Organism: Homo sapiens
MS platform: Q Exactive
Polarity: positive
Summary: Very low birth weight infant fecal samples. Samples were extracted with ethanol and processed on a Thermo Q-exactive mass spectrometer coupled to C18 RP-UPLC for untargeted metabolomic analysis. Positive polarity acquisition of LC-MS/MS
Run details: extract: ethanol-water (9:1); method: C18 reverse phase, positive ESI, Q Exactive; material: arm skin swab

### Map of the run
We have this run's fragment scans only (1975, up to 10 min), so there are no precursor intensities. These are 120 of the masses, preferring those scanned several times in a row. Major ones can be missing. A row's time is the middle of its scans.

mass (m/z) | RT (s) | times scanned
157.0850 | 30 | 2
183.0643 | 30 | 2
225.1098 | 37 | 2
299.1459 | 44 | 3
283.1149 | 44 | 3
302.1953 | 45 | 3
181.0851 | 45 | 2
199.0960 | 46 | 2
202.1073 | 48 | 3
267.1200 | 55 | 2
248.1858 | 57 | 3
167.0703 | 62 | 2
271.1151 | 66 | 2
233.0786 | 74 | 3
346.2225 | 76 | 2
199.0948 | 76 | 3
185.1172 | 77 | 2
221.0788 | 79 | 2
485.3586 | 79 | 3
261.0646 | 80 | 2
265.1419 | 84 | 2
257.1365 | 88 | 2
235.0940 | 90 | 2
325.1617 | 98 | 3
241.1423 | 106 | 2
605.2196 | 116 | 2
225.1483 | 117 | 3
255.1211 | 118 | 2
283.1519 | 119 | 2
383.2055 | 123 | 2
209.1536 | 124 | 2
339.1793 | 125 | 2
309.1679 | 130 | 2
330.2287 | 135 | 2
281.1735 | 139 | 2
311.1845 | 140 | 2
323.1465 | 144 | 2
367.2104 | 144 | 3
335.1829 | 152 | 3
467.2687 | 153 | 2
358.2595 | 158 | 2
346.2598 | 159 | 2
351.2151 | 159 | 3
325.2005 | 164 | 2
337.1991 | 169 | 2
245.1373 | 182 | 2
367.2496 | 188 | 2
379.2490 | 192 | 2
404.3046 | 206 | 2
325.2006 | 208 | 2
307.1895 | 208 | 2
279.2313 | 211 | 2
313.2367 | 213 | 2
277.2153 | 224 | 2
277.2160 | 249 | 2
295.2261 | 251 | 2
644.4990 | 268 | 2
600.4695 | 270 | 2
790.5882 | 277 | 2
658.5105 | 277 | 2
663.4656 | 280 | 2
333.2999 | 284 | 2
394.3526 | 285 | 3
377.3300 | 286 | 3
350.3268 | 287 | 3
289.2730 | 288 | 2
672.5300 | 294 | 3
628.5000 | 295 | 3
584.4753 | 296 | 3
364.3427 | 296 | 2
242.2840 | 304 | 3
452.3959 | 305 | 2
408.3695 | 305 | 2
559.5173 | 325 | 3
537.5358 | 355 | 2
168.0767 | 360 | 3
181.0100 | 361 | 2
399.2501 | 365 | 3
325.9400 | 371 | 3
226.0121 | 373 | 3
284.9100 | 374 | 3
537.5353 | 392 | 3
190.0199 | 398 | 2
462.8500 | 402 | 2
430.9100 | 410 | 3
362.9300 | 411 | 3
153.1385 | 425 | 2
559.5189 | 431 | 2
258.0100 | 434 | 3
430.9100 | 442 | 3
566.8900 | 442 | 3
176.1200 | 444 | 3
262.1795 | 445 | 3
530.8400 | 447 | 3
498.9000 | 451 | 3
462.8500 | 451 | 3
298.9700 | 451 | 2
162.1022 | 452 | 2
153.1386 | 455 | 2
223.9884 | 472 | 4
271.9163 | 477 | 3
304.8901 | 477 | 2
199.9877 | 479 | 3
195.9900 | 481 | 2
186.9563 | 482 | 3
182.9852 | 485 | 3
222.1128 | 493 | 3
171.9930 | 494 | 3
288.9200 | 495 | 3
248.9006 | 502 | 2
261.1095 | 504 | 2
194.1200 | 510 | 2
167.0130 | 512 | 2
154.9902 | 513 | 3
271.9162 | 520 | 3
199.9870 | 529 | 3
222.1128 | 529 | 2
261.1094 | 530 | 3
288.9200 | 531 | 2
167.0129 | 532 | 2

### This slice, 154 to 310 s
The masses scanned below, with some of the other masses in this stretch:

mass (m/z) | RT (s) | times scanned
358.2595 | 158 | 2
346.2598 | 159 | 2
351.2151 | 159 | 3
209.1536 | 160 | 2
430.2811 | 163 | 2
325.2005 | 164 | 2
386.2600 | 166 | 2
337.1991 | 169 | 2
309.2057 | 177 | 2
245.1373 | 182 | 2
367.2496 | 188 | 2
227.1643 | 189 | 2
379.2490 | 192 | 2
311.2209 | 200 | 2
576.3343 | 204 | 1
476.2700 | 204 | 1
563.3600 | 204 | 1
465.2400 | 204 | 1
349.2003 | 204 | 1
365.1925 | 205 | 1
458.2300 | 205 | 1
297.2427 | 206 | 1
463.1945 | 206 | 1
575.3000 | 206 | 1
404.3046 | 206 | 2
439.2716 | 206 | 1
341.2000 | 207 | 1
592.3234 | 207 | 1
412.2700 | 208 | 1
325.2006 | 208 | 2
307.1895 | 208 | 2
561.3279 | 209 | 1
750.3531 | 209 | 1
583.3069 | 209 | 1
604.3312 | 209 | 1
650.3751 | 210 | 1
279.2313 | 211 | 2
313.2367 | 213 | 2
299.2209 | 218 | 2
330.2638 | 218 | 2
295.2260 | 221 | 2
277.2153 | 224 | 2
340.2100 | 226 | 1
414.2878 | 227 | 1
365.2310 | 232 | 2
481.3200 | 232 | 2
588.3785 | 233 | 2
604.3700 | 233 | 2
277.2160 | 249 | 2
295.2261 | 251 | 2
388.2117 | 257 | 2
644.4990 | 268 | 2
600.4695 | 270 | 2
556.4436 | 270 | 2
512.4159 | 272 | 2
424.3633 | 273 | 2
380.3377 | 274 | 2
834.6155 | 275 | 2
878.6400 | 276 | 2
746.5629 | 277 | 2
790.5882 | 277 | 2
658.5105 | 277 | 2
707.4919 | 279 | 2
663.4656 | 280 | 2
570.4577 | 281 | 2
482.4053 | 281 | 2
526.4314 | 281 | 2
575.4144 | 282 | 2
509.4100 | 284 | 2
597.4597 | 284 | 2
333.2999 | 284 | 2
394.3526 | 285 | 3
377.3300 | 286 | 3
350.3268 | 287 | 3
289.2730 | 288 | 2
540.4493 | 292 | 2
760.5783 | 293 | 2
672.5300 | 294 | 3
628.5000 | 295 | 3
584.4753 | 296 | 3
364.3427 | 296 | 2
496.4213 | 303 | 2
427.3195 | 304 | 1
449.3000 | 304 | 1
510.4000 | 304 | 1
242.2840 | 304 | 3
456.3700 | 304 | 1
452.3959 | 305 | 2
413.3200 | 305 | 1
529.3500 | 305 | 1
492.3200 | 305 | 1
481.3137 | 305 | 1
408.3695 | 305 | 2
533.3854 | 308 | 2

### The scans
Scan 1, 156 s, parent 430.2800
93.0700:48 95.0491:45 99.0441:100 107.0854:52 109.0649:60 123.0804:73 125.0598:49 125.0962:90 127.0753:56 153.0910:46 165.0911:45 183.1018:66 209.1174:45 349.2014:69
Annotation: Likely formula C22H36O7 ([M+NH4]+, ion C22H40NO7+).
Assigned peaks: 349.2014 = C20H29O5+; 209.1174 = C12H17O3+; 183.1018 = C10H15O3+; 165.0911 = C10H13O2+; 153.0910 = C9H13O2+; 127.0753 = C7H11O2+; 125.0598 = C7H9O2+; 109.0649 = C7H9O+; 107.0854 = C8H11+; 99.0441 = C5H7O2+; 95.0491 = C6H7O+; 93.0700 = C7H9+

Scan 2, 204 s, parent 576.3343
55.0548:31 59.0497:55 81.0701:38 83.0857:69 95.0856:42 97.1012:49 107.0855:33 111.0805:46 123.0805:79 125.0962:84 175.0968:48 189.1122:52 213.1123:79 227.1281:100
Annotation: Low-mass fragments fit 107.0855 C8H11+, 97.1012 C7H13+, 95.0856 C7H11+, 83.0857 C6H11+, 81.0701 C6H9+, 59.0497 C3H7O+, 55.0548 C4H7+. Candidate ion formulas, none certain: C35H46NO6+ 0.09. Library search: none.

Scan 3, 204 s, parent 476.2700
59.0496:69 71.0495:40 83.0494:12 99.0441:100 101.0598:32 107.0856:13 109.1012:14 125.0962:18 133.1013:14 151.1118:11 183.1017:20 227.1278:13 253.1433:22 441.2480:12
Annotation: Low-mass fragments fit 133.1013 C10H13+, 109.1012 C8H13+, 107.0856 C8H11+, 71.0495 C4H7O+, 59.0496 C3H7O+. Formula: undetermined. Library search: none.

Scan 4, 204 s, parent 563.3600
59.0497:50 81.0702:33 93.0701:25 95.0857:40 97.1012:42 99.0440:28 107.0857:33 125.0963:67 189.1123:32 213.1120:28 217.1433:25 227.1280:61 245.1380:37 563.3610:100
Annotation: Low-mass fragments fit 107.0857 C8H11+, 97.1012 C7H13+, 95.0857 C7H11+, 93.0701 C7H9+, 81.0702 C6H9+, 59.0497 C3H7O+. Candidate ion formulas, none certain: C32H51O8+ 0.23. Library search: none.

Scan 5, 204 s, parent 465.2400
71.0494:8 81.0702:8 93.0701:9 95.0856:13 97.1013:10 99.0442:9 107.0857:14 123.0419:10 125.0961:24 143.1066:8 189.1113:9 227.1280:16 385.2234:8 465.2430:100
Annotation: Low-mass fragments fit 107.0857 C8H11+, 97.1013 C7H13+, 95.0856 C7H11+, 93.0701 C7H9+, 81.0702 C6H9+. Candidate ion formulas, none certain: C27H33N2O5+ 0.10. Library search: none.

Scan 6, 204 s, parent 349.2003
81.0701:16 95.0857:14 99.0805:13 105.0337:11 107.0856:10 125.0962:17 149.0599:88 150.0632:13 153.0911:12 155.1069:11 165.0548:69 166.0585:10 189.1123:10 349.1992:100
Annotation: Best ion formula, uncertain: C20H29O5+. This scan alone may not settle the call.
Assigned peaks: 349.1992 = C20H29O5+ precursor; 189.1123 = C9H17O4+ (C11H12O lost); 165.0548 = C9H9O3+ (C11H20O2 lost); 155.1069 = C9H15O2+ (C11H14O3 lost); 153.0911 = C9H13O2+ (C11H16O3 lost); 149.0599 = C9H9O2+; 107.0856 = C8H11+; 105.0337 = C7H5O+; 99.0805 = C6H11O+; 95.0857 = C7H11+; 81.0701 = C6H9+

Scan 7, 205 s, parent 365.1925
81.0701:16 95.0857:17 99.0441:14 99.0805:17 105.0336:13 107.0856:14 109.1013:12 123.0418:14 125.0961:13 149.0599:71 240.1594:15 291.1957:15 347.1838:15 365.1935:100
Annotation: Best ion formula, uncertain: C18H30NaO6+. Another ion of the same compound would help confirm this.
Assigned peaks: 365.1935 = C18H30NaO6+ precursor; 347.1838 = C18H28NaO5+ (H2O lost); 291.1957 = C18H27O3+; 149.0599 = C9H9O2+; 123.0418 = C5H8NaO2+; 109.1013 = C8H13+; 107.0856 = C8H11+; 105.0336 = C7H5O+; 99.0805 = C6H11O+; 99.0441 = C5H7O2+; 95.0857 = C7H11+; 81.0701 = C6H9+

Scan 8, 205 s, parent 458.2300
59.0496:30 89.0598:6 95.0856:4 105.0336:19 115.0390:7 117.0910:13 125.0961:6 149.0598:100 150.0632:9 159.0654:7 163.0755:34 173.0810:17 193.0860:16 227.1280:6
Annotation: Low-mass fragments fit 115.0390 C5H7O3+, 89.0598 C4H9O2+, 59.0496 C3H7O+. Formula: undetermined. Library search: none.

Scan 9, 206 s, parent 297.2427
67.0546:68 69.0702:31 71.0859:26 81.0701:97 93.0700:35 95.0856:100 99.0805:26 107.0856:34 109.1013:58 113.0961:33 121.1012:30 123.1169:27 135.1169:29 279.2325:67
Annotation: Tentatively the lipid FA 18:1;O2 (C18H34O4, [M+H-H2O]+).
Assigned peaks: 279.2325 = C18H31O2+ (H2O lost); 135.1169 = C10H15+ (C8H18O3 lost); 123.1169 = C9H15+ (C9H18O3 lost); 121.1012 = C9H13+ (C9H20O3 lost); 113.0961 = C7H13O+ (C11H20O2 lost); 109.1013 = C8H13+ (C10H20O3 lost); 107.0856 = C8H11+ (C10H22O3 lost); 99.0805 = C6H11O+ (C12H22O2 lost); 95.0856 = C7H11+; 93.0700 = C7H9+; 81.0701 = C6H9+; 71.0859 = C5H11+; 69.0702 = C5H9+; 67.0546 = C5H7+

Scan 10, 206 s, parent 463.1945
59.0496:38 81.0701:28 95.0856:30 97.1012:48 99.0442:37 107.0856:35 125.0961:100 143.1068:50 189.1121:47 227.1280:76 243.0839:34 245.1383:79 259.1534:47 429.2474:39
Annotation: Low-mass fragments fit 107.0856 C8H11+, 97.1012 C7H13+, 95.0856 C7H11+, 81.0701 C6H9+, 59.0496 C3H7O+. Candidate ion formulas, none certain: C24H31O9+ 0.17; C19H31N2O11+ 0.11. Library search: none.

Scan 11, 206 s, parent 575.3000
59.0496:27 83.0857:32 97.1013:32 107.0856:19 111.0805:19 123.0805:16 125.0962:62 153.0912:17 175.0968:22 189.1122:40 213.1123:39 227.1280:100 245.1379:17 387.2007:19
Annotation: Low-mass fragments fit 107.0856 C8H11+, 97.1013 C7H13+, 83.0857 C6H11+, 59.0496 C3H7O+. Candidate ion formulas, none certain: C35H43O7+ 0.21. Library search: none.

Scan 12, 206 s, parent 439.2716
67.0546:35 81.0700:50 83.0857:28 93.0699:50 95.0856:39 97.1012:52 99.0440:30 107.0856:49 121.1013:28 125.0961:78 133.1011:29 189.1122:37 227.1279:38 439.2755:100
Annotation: Low-mass fragments fit 133.1011 C10H13+, 121.1013 C9H13+, 107.0856 C8H11+, 97.1012 C7H13+, 95.0856 C7H11+, 93.0699 C7H9+, 83.0857 C6H11+, 81.0700 C6H9+, 67.0546 C5H7+. Candidate ion formulas, none certain: C24H39O7+ 0.16; C21H43O7S+ 0.10. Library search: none.

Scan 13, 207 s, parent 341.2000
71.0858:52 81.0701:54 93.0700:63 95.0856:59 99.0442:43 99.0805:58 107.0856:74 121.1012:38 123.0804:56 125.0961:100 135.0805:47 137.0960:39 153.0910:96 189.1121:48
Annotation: Low-mass fragments fit 121.1012 C9H13+, 107.0856 C8H11+, 95.0856 C7H11+, 93.0700 C7H9+, 81.0701 C6H9+, 71.0858 C5H11+. Formula: undetermined. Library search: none.

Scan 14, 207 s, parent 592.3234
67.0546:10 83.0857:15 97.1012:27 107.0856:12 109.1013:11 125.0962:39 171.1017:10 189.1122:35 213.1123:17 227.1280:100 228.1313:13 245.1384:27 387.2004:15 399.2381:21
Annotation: Low-mass fragments fit 109.1013 C8H13+, 107.0856 C8H11+, 97.1012 C7H13+, 83.0857 C6H11+, 67.0546 C5H7+. Candidate ion formulas, none certain: C28H51NO10P+ 0.25. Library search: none.

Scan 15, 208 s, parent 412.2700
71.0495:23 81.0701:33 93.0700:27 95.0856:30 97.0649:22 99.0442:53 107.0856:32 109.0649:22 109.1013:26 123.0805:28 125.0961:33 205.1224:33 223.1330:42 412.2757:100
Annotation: Candidate ion formulas, none certain: C22H38NO6+ 0.65. Assuming C22H38NO6+: assigned ions: 223.1330 C13H19O3+, 205.1224 C13H17O2+, 109.1013 C8H13+, 109.0649 C7H9O+, 107.0856 C8H11+, 99.0442 C5H7O2+, 97.0649 C6H9O+, 95.0856 C7H11+, 93.0700 C7H9+, 81.0701 C6H9+, 71.0495 C4H7O+. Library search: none.

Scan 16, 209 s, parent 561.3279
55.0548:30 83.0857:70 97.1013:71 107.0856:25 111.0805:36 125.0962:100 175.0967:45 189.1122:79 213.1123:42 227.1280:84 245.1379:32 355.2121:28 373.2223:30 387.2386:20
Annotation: Best ion formula, uncertain: C28H49O11+.
Assigned peaks: 387.2386 = C20H35O7+ (C8H14O4 lost); 373.2223 = C19H33O7+ (C9H16O4 lost); 355.2121 = C19H31O6+; 245.1379 = C12H21O5+; 227.1280 = C12H19O4+; 213.1123 = C11H17O4+; 189.1122 = C9H17O4+; 175.0967 = C8H15O4+; 111.0805 = C7H11O+; 107.0856 = C8H11+; 97.1013 = C7H13+; 83.0857 = C6H11+; 55.0548 = C4H7+

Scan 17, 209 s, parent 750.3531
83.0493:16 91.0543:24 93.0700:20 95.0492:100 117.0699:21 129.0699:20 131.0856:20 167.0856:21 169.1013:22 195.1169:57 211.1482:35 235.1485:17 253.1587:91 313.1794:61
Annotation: Likely formula C34H52O17 ([M+NH4]+, ion C34H56NO17+).
Assigned peaks: 313.1794 = C20H25O3+; 253.1587 = C18H21O+; 235.1485 = C18H19+; 211.1482 = C16H19+; 195.1169 = C15H15+; 169.1013 = C13H13+; 167.0856 = C13H11+; 131.0856 = C10H11+; 129.0699 = C10H9+; 117.0699 = C9H9+; 95.0492 = C6H7O+; 93.0700 = C7H9+; 91.0543 = C7H7+; 83.0493 = C5H7O+

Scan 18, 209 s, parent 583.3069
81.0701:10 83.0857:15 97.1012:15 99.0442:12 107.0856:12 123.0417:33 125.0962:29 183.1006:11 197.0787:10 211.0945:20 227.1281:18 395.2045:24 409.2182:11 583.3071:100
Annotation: Best ion formula, uncertain: C28H48NaO11+.
Assigned peaks: 583.3071 = C28H48NaO11+ precursor; 409.2182 = C20H34NaO7+ (C8H14O4 lost); 227.1281 = C12H19O4+; 211.0945 = C9H16NaO4+; 197.0787 = C8H14NaO4+; 183.1006 = C10H15O3+; 123.0417 = C5H8NaO2+; 107.0856 = C8H11+; 99.0442 = C5H7O2+; 97.1012 = C7H13+; 83.0857 = C6H11+; 81.0701 = C6H9+

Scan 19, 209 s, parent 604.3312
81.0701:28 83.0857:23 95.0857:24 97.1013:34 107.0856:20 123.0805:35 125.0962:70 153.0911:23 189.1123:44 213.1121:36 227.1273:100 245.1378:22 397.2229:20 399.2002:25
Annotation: Likely formula C29H46O12 ([M+NH4]+, ion C29H50NO12+). This scan alone may not settle the call.
Assigned peaks: 399.2002 = C20H31O8+; 397.2229 = C21H33O7+; 245.1378 = C12H21O5+; 227.1273 = C12H19O4+; 213.1121 = C11H17O4+; 189.1123 = C9H17O4+; 153.0911 = C9H13O2+; 107.0856 = C8H11+; 97.1013 = C7H13+; 95.0857 = C7H11+; 83.0857 = C6H11+; 81.0701 = C6H9+

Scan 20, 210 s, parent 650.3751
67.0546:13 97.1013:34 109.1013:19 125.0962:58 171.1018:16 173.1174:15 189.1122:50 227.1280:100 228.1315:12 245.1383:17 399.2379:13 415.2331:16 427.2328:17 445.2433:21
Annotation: Best ion formula, uncertain: C31H56NO13+.
Assigned peaks: 445.2433 = C22H37O9+; 427.2328 = C22H35O8+; 415.2331 = C21H35O8+; 399.2379 = C21H35O7+; 245.1383 = C12H21O5+; 227.1280 = C12H19O4+; 189.1122 = C9H17O4+; 173.1174 = C9H17O3+; 171.1018 = C9H15O3+; 109.1013 = C8H13+; 97.1013 = C7H13+; 67.0546 = C5H7+

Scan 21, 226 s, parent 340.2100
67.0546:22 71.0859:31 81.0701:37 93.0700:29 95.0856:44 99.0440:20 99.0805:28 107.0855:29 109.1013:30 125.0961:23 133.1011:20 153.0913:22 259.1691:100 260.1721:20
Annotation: Likely formula C18H26O5 ([M+NH4]+, ion C18H30NO5+). This scan alone may not settle the call.
Assigned peaks: 259.1691 = C17H23O2+; 153.0913 = C9H13O2+ (C9H17NO3 lost); 133.1011 = C10H13+; 109.1013 = C8H13+; 107.0855 = C8H11+; 99.0805 = C6H11O+; 99.0440 = C5H7O2+; 95.0856 = C7H11+; 93.0700 = C7H9+; 81.0701 = C6H9+; 71.0859 = C5H11+; 67.0546 = C5H7+

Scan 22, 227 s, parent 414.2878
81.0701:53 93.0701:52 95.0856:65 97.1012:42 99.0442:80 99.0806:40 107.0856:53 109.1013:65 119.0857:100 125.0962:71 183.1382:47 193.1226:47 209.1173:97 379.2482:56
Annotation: Low-mass fragments fit 119.0857 C9H11+, 109.1013 C8H13+, 107.0856 C8H11+, 97.1012 C7H13+, 95.0856 C7H11+, 93.0701 C7H9+, 81.0701 C6H9+. Formula: undetermined. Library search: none.

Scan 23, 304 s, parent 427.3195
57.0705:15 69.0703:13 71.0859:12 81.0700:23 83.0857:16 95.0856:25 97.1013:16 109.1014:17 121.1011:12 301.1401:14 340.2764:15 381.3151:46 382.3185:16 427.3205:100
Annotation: Best ion formula, uncertain: C28H43O3+. This scan alone may not settle the call.
Assigned peaks: 427.3205 = C28H43O3+ precursor; 381.3151 = C27H41O+ (CH2O2 lost); 340.2764 = C24H36O+•; 121.1011 = C9H13+; 109.1014 = C8H13+; 97.1013 = C7H13+; 95.0856 = C7H11+; 83.0857 = C6H11+; 81.0700 = C6H9+; 71.0859 = C5H11+; 69.0703 = C5H9+; 57.0705 = C4H9+

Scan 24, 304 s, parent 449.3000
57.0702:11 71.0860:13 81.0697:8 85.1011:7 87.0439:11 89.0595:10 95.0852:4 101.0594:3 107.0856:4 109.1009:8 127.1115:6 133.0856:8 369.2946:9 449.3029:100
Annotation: Best ion formula, uncertain: C28H42NaO3+. This scan alone may not settle the call.
Assigned peaks: 449.3029 = C28H42NaO3+ precursor; 127.1115 = C8H15O+; 109.1009 = C8H13+; 107.0856 = C8H11+; 101.0594 = C5H9O2+; 95.0852 = C7H11+; 87.0439 = C4H7O2+; 85.1011 = C6H13+; 81.0697 = C6H9+; 71.0860 = C5H11+; 57.0702 = C4H9+

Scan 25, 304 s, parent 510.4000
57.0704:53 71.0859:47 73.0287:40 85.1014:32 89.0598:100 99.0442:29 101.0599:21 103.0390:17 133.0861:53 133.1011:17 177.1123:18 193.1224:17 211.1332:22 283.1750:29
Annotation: Likely formula C26H52O8 ([M+NH4]+, ion C26H56NO8+).
Assigned peaks: 283.1750 = C12H27O7+; 211.1332 = C12H19O3+; 193.1224 = C12H17O2+; 177.1123 = C8H17O4+; 133.1011 = C10H13+; 133.0861 = C6H13O3+; 103.0390 = C4H7O3+; 101.0599 = C5H9O2+; 99.0442 = C5H7O2+; 89.0598 = C4H9O2+; 85.1014 = C6H13+; 73.0287 = C3H5O2+; 71.0859 = C5H11+; 57.0704 = C4H9+
Ranked candidates for C26H52O8 [M+NH4]+: CCCCCCCCCCCCCC(=O)OCCOCCOCCOCCOCCOCCO 0.35; CCCCCCCCCCCCCOCCOCCOCCOCCOCCOCCC(=O)O 0.06; none of these 0.59

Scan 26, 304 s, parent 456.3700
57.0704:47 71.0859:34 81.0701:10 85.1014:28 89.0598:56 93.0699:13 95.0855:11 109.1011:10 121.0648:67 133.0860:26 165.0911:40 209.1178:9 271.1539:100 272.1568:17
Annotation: Low-mass fragments fit 109.1011 C8H13+, 95.0855 C7H11+, 93.0699 C7H9+, 89.0598 C4H9O2+, 85.1014 C6H13+, 81.0701 C6H9+, 71.0859 C5H11+, 57.0704 C4H9+. Formula: undetermined. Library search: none.

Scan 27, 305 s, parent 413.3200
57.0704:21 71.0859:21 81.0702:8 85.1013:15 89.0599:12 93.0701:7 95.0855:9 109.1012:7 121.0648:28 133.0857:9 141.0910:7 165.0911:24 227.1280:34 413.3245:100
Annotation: Low-mass fragments fit 109.1012 C8H13+, 95.0855 C7H11+, 93.0701 C7H9+, 89.0599 C4H9O2+, 85.1013 C6H13+, 81.0702 C6H9+, 71.0859 C5H11+, 57.0704 C4H9+. Formula: undetermined. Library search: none.

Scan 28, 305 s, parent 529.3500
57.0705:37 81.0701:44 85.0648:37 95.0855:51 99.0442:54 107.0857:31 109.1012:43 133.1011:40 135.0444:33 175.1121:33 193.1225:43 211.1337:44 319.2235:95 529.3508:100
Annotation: Likely formula C30H50O6 ([M+Na]+, ion C30H50NaO6+).
Assigned peaks: 529.3508 = C30H50NaO6+ precursor; 319.2235 = C18H32NaO3+; 211.1337 = C12H19O3+; 193.1225 = C12H17O2+; 175.1121 = C12H15O+; 135.0444 = C8H7O2+; 133.1011 = C10H13+; 109.1012 = C8H13+; 107.0857 = C8H11+; 99.0442 = C5H7O2+; 95.0855 = C7H11+; 85.0648 = C5H9O+; 81.0701 = C6H9+; 57.0705 = C4H9+

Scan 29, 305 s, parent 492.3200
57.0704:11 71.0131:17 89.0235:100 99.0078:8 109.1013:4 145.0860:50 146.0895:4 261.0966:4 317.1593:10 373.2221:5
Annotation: Best ion formula, uncertain: C24H46NO9+. This scan alone may not settle the call.
Assigned peaks: 373.2221 = C19H33O7+ (C5H13NO2 lost); 317.1593 = C15H25O7+ (C9H21NO2 lost); 261.0966 = C11H17O7+; 145.0860 = C7H13O3+; 109.1013 = C8H13+; 99.0078 = C4H3O3+; 89.0235 = C3H5O3+; 71.0131 = C3H3O2+; 57.0704 = C4H9+

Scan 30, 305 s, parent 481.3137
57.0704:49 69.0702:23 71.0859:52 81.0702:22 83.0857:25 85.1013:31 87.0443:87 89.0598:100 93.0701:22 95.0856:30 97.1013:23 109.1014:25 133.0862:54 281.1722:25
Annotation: Likely formula C25H46O7 ([M+Na]+, ion C25H46NaO7+). This scan alone may not settle the call.
Assigned peaks: 281.1722 = C14H26NaO4+; 109.1014 = C8H13+; 97.1013 = C7H13+; 95.0856 = C7H11+; 93.0701 = C7H9+; 87.0443 = C4H7O2+; 85.1013 = C6H13+; 83.0857 = C6H11+; 81.0702 = C6H9+; 71.0859 = C5H11+; 69.0702 = C5H9+; 57.0704 = C4H9+

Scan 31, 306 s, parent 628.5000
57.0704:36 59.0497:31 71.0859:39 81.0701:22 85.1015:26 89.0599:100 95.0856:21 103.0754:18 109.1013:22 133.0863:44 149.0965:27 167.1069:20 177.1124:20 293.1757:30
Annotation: Likely formula C32H66O10 ([M+NH4]+, ion C32H70NO10+). Class: Organooxygen compounds.
Assigned peaks: 293.1757 = C17H25O4+; 177.1124 = C8H17O4+; 167.1069 = C10H15O2+; 149.0965 = C10H13O+; 133.0863 = C6H13O3+; 109.1013 = C8H13+; 103.0754 = C5H11O2+; 95.0856 = C7H11+; 89.0599 = C4H9O2+; 85.1015 = C6H13+; 81.0701 = C6H9+; 71.0859 = C5H11+; 59.0497 = C3H7O+; 57.0704 = C4H9+

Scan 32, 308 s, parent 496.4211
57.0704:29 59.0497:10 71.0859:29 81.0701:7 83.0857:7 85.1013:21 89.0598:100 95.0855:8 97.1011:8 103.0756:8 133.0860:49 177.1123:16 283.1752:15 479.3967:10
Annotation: [M+NH4]+ of C26H54O7; a weak lead is 3,6,9,12,15,18-Hexaoxadotriacontan-1-ol, CCCCCCCCCCCCCCOCCOCCOCCOCCOCCOCCO or something close to it. Class: Organooxygen compounds.
Assigned peaks: 479.3967 = C26H55O7+ (NH3 lost); 283.1752 = C12H27O7+; 103.0756 = C5H11O2+; 97.1011 = C7H13+; 95.0855 = C7H11+; 85.1013 = C6H13+; 83.0857 = C6H11+; 81.0701 = C6H9+; 71.0859 = C5H11+; 59.0497 = C3H7O+; 57.0704 = C4H9+

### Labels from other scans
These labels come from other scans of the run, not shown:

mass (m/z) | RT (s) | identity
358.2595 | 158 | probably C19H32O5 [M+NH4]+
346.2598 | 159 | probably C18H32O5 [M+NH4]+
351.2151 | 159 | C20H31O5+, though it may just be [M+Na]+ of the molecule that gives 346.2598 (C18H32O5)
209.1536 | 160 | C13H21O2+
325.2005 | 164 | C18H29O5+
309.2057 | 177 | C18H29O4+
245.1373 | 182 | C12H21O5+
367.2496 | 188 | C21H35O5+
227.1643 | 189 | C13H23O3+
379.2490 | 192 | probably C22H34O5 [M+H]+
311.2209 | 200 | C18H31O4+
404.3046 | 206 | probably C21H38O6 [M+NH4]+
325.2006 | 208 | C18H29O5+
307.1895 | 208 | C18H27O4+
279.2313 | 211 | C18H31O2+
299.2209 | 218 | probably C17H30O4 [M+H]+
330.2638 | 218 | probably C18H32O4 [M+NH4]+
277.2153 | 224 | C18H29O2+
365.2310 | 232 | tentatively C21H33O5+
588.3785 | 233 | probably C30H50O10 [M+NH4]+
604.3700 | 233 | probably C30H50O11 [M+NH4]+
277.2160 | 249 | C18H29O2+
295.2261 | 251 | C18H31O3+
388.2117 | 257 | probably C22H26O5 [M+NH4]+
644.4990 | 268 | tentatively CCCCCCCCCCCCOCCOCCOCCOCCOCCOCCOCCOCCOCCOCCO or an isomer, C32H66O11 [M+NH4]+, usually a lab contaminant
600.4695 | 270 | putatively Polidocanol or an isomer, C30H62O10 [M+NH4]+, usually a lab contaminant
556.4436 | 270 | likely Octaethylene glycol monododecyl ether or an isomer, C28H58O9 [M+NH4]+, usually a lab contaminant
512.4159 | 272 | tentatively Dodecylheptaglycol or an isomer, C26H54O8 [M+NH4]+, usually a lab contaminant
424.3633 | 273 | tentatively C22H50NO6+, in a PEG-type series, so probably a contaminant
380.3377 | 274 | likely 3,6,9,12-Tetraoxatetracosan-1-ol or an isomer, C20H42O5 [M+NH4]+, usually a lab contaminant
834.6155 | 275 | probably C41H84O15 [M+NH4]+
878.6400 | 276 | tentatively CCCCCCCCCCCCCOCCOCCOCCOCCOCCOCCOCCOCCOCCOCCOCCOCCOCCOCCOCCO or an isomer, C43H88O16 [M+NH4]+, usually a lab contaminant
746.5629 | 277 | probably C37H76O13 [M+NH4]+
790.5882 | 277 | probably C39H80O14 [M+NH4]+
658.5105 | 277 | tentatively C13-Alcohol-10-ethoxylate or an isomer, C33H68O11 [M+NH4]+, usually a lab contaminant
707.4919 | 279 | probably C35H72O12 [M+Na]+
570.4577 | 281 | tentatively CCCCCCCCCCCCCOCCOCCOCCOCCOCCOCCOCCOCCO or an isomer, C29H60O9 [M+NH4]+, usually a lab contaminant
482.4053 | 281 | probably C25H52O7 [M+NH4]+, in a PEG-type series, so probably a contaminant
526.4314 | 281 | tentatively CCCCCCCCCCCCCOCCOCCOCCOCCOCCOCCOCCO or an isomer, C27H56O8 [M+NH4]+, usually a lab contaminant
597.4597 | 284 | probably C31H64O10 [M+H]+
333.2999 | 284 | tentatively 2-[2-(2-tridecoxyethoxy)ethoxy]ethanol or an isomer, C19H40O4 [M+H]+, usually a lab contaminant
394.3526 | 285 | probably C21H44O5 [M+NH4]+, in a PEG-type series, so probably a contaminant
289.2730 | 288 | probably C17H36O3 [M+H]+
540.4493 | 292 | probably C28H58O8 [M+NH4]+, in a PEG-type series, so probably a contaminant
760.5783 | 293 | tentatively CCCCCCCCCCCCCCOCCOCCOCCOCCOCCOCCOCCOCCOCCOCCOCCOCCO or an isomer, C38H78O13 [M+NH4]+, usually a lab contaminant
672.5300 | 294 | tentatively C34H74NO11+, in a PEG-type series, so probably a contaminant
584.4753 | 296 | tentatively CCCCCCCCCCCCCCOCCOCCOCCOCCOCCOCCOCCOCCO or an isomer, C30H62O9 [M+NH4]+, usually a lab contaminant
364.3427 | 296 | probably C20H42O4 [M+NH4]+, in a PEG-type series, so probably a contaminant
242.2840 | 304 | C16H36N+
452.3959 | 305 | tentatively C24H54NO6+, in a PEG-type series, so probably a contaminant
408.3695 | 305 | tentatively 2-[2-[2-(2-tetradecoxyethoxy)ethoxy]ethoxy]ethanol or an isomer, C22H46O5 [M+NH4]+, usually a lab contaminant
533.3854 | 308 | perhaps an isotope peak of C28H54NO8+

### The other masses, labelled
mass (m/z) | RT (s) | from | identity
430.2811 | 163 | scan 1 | probably C22H36O7 [M+NH4]+
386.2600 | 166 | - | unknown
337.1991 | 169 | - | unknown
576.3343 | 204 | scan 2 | unknown
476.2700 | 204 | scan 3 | unknown
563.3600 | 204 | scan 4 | unknown
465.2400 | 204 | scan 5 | unknown
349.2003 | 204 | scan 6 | tentatively C20H29O5+
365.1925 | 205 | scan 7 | tentatively C18H30NaO6+
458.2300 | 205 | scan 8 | unknown
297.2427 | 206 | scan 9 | tentatively FA 18:1;O2, C18H34O4 [M+H-H2O]+
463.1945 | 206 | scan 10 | unknown
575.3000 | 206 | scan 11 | unknown
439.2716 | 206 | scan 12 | unknown
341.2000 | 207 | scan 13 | unknown
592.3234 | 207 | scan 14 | unknown
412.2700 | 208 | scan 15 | unknown
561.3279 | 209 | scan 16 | tentatively C28H49O11+
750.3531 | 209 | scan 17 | probably C34H52O17 [M+NH4]+
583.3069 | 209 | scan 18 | tentatively C28H48NaO11+
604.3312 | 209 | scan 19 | probably C29H46O12 [M+NH4]+
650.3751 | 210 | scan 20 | tentatively C31H56NO13+
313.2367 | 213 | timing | probably [M+H]+ of the molecule that gives 330.2638 (C18H32O4)
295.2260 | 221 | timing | probably [M+H-H2O]+ of the molecule that gives 330.2638 (C18H32O4)
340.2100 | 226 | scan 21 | probably C18H26O5 [M+NH4]+
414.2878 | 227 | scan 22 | unknown
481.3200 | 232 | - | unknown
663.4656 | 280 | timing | probably [M+Na]+ of the molecule that gives 658.5105 (tentatively C13-Alcohol-10-ethoxylate or an isomer), usually a lab contaminant
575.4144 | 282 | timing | probably [M+Na]+ of the molecule that gives 570.4577 (tentatively CCCCCCCCCCCCCOCCOCCOCCOCCOCCOCCOCCOCCO or an isomer), usually a lab contaminant
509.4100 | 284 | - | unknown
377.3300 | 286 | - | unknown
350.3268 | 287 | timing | probably [M+NH4]+ of the molecule that gives 333.2999 (tentatively 2-[2-(2-tridecoxyethoxy)ethoxy]ethanol or an isomer), usually a lab contaminant
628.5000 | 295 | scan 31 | probably C32H66O10 [M+NH4]+, in a PEG-type series, so probably a contaminant
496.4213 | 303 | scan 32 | tentatively 3,6,9,12,15,18-Hexaoxadotriacontan-1-ol or an isomer, C26H54O7 [M+NH4]+, usually a lab contaminant
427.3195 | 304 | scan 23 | tentatively C28H43O3+
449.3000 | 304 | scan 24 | tentatively C28H42NaO3+
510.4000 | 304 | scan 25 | probably C26H52O8 [M+NH4]+
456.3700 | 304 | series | probably an ethoxylated polymer, one of a series 44.026 Da apart in neutral mass
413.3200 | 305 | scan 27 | unknown
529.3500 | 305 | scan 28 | probably C30H50O6 [M+Na]+
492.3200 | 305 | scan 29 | tentatively C24H46NO9+
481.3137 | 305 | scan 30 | probably C25H46O7 [M+Na]+

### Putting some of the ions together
- At 218 s, 3 masses probably come from one molecule, C18H32O4: 330.2638 [M+NH4]+, 313.2367 [M+H]+ and 295.2260 [M+H-H2O]+.
- At 277 s, 2 masses probably come from one molecule, tentatively C13-Alcohol-10-ethoxylate or an isomer (C33H68O11), usually a lab contaminant: 658.5105 [M+NH4]+ and 663.4656 [M+Na]+.
- At 281 s, 2 masses probably come from one molecule, tentatively CCCCCCCCCCCCCOCCOCCOCCOCCOCCOCCOCCOCCO or an isomer (C29H60O9), usually a lab contaminant: 570.4577 [M+NH4]+ and 575.4144 [M+Na]+.
- At 284 s, 2 masses probably come from one molecule, tentatively 2-[2-(2-tridecoxyethoxy)ethoxy]ethanol or an isomer (C19H40O4), usually a lab contaminant: 333.2999 [M+H]+ and 350.3268 [M+NH4]+.